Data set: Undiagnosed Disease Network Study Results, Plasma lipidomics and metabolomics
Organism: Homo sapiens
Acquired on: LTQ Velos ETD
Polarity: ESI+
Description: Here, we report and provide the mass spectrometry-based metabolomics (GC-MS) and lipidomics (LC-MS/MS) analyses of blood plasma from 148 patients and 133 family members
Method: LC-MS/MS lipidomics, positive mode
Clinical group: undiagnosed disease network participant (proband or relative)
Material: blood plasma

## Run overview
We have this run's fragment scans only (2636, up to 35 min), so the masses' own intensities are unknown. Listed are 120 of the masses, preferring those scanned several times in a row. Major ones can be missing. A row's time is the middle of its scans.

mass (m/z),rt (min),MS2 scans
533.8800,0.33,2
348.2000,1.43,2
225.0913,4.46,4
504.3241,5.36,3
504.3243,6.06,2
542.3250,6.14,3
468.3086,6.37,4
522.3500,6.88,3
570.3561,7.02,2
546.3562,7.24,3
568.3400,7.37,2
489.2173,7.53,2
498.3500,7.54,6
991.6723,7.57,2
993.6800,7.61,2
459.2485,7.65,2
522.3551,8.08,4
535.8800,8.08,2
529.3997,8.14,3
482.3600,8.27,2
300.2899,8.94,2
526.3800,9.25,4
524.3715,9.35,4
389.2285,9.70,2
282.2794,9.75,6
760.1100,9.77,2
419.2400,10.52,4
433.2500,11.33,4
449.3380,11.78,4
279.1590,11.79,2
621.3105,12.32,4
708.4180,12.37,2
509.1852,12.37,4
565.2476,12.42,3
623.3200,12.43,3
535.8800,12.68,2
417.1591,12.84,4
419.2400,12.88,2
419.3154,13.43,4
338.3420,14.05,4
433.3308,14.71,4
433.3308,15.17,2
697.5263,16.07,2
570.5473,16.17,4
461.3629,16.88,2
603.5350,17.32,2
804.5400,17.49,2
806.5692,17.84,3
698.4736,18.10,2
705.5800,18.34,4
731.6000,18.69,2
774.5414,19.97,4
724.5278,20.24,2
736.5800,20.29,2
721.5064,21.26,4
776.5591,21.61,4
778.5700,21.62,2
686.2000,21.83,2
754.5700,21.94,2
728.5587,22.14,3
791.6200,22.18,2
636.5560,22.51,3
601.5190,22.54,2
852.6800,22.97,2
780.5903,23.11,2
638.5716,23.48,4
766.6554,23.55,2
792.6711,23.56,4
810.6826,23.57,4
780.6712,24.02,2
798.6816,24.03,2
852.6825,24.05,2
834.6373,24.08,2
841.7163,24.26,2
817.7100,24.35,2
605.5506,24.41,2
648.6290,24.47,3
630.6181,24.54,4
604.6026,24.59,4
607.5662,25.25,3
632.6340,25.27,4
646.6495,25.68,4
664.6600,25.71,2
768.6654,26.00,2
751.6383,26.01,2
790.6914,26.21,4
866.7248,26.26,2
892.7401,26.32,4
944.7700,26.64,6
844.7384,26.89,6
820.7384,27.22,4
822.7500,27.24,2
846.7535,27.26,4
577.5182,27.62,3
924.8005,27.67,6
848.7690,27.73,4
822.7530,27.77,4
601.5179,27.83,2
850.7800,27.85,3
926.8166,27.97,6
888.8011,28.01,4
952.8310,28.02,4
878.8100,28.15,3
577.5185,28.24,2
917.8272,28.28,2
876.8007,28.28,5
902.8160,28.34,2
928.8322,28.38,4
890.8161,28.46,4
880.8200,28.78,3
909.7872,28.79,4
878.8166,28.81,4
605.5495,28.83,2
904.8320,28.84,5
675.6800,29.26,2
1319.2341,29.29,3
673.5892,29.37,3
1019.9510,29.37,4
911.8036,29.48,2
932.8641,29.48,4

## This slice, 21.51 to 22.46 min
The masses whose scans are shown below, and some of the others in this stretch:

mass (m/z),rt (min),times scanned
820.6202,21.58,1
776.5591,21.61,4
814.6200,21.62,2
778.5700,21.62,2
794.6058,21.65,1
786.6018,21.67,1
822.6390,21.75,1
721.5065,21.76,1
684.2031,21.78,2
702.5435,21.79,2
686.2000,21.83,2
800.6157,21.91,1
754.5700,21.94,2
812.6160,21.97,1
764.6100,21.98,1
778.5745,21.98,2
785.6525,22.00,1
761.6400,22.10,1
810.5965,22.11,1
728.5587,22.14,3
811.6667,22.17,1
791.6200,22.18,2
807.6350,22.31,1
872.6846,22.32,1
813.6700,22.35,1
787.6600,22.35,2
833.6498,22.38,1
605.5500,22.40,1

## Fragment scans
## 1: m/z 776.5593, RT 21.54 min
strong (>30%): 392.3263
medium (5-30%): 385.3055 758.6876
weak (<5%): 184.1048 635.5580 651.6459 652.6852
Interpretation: Composition C45H79NO7P+; not identified further. This scan alone may not settle the call.

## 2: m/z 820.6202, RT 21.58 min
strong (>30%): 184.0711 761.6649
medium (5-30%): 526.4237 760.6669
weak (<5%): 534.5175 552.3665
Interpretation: Tentative composition C48H87NO7P+.

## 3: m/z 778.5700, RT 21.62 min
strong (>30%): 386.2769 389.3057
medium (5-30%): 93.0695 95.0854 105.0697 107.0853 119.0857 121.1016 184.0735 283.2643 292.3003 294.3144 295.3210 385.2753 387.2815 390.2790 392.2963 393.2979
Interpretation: Tentative composition C45H81NO7P+. This scan alone may not settle the call. Estimated probability 0.74.
Fragment ions: m/z 392.2963 C27H38NO+; m/z 390.2790 C27H36NO+; m/z 389.3057 C25H41O3+; m/z 385.2753 C25H37O3+; m/z 294.3144 C20H40N+; m/z 292.3003 C20H38N+; m/z 283.2643 C18H35O2+; m/z 184.0735 C5H15NO4P+; m/z 121.1016 C9H13+; m/z 119.0857 C9H11+; m/z 107.0853 C8H11+; m/z 105.0697 C8H9+; m/z 95.0854 C7H11+; m/z 93.0695 C7H9+

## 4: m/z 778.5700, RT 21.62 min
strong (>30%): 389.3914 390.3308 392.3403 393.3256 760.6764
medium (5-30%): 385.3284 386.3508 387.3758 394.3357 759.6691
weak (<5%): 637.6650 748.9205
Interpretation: Tentative composition C45H81NO7P+. This scan alone may not settle the call.

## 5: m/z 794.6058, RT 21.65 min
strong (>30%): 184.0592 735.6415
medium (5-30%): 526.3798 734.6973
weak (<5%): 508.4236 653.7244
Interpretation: Tentative composition C46H85NO7P+. This scan alone may not settle the call.

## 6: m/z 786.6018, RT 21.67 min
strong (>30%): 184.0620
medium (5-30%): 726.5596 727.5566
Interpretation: Tentative composition C44H85NO8P+. This scan alone may not settle the call.

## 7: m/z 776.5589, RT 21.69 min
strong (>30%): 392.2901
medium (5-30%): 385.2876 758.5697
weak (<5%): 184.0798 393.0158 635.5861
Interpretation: Composition C45H79NO7P+; not identified further. This scan alone may not settle the call.

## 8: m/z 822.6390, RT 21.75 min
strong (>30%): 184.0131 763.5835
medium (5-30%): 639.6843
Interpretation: Tentative composition C48H89NO7P+. This scan alone may not settle the call. Estimated probability 0.77.

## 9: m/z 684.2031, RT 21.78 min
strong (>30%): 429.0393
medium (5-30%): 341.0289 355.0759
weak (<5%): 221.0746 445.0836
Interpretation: Likely siloxane background ion. This scan alone may not settle the call. Estimated probability 0.93.

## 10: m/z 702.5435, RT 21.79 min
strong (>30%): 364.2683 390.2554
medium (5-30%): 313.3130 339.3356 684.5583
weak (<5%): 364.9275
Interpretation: Tentative composition C39H77NO7P+. This scan alone may not settle the call.

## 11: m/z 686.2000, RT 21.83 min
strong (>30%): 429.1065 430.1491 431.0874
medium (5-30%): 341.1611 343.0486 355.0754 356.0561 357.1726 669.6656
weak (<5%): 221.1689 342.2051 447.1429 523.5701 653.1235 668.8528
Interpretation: Likely siloxane background ion. This scan alone may not settle the call. Estimated probability 0.93.

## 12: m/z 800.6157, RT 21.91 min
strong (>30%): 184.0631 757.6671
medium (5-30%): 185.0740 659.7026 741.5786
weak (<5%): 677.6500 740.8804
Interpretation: Tentative composition C45H87NO8P+.

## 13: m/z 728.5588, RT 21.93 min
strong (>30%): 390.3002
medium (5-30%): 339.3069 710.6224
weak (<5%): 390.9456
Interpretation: A weak lead: PE 36:1, C41H80NO8P, [M+H-H2O]+. Estimated probability 0.66.
Fragment ions: m/z 390.3002 C24H40NO3+

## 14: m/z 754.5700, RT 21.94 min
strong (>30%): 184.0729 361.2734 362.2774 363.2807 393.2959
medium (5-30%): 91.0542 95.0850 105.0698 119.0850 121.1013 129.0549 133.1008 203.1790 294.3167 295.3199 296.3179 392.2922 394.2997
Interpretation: By mass alone: 133.1008 C10H13+, 129.0549 C6H9O3+, 121.1013 C9H13+, 119.0850 C9H11+, 105.0698 C8H9+, 95.0850 C7H11+, 91.0542 C7H7+.

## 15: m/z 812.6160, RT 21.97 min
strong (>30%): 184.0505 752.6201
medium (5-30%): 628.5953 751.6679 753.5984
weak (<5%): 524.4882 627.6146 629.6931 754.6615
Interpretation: Tentative composition C46H87NO8P+. Estimated probability 0.70.

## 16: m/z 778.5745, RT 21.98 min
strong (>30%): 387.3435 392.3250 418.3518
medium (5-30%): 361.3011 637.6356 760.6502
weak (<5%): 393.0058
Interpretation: Tentative composition C45H81NO7P+. This scan alone may not settle the call.

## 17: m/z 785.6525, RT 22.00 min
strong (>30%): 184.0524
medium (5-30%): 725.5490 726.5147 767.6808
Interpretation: Probably SM 40:2;O2, C45H89N2O6P, as [M+H]+. This scan alone may not settle the call. Estimated probability 0.88.

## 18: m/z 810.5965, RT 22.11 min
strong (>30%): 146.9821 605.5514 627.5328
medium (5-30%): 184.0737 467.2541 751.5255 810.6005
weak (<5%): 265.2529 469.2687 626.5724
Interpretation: Tentative composition C44H86NNaO8P+. This scan alone may not settle the call. Estimated probability 0.84.
Fragment ions: m/z 810.6005 C44H86NNaO8P+ (precursor); m/z 751.5255 C41H77NaO8P+ (loss of C3H9N); m/z 605.5514 C39H73O4+; m/z 467.2541 C23H41NaO6P+; m/z 146.9821 C2H5NaO4P+

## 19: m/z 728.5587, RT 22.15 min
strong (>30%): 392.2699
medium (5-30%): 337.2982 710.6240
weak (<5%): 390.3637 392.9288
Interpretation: Composition C41H79NO7P+; not identified further. Estimated probability 0.94. Class: Glycerophospholipids. This scan alone may not settle the call.

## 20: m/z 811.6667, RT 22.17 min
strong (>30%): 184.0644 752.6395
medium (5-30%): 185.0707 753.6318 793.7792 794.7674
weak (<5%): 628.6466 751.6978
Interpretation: Probably SM 42:3;O2, C47H91N2O6P, as [M+H]+. Estimated probability 0.79.

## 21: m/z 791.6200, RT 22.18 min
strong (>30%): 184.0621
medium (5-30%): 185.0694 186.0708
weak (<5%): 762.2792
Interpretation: Tentative composition C47H84NO8+. What was isolated is the M+1 isotope of that ion.

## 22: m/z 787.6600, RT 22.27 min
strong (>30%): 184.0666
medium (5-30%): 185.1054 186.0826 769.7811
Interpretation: Tentative composition C45H90N2O6P+. What was isolated is the M+2 isotope of that ion.

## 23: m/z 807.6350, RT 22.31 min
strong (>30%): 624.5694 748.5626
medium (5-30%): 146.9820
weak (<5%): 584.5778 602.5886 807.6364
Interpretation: A weak lead: SM 40:2;O2, C45H89N2O6P, [M+Na]+. Estimated probability 0.51.
Fragment ions: m/z 807.6364 C45H89N2NaO6P+ (precursor); m/z 748.5626 C42H80NNaO6P+ (loss of C3H9N); m/z 146.9820 C2H5NaO4P+

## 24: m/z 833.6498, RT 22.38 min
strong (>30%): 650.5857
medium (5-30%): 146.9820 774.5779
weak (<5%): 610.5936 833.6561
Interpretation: C47H91N2NaO6P+; most likely C47H91N2O6P as [M+Na]+. No structure assigned. Estimated probability 0.82. Class: Sphingolipids.
Fragment ions: m/z 833.6561 C47H91N2NaO6P+ (precursor); m/z 774.5779 C44H82NNaO6P+ (loss of C3H9N); m/z 146.9820 C2H5NaO4P+

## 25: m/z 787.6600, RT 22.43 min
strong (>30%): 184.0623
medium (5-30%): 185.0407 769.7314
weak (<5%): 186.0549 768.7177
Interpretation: A weak lead: SM 40:2;O2, C45H89N2O6P, [M+H]+. What was isolated is the M+2 isotope of that ion. Estimated probability 0.56.

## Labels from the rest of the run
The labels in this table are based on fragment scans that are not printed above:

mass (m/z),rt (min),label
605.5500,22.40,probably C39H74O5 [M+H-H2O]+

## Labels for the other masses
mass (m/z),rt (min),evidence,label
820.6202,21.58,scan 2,tentatively C48H87NO7P+
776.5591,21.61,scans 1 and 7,probably C45H79NO7P+
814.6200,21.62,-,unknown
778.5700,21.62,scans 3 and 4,tentatively C45H81NO7P+
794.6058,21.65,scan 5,tentatively C46H85NO7P+
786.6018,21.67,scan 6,tentatively C44H85NO8P+
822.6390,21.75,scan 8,tentatively C48H89NO7P+
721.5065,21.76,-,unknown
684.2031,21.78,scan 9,probably a siloxane background ion
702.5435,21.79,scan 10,tentatively C39H77NO7P+
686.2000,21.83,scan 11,probably a siloxane background ion
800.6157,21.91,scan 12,tentatively C45H87NO8P+
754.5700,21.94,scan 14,unknown
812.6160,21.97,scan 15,tentatively C46H87NO8P+
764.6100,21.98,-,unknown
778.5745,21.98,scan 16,tentatively C45H81NO7P+
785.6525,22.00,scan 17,"likely SM 40:2;O2, C45H89N2O6P [M+H]+"
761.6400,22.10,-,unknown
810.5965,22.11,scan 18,tentatively C44H86NNaO8P+
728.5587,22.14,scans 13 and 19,"tentatively PE 36:1, C41H80NO8P [M+H-H2O]+"
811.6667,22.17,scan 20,"likely SM 42:3;O2, C47H91N2O6P [M+H]+"
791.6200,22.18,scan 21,perhaps an isotope peak of C47H84NO8+
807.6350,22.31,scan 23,"tentatively SM 40:2;O2, C45H89N2O6P [M+Na]+"
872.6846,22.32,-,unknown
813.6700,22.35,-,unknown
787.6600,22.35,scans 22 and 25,perhaps an isotope peak of C45H90N2O6P+
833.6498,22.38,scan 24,probably C47H91N2O6P [M+Na]+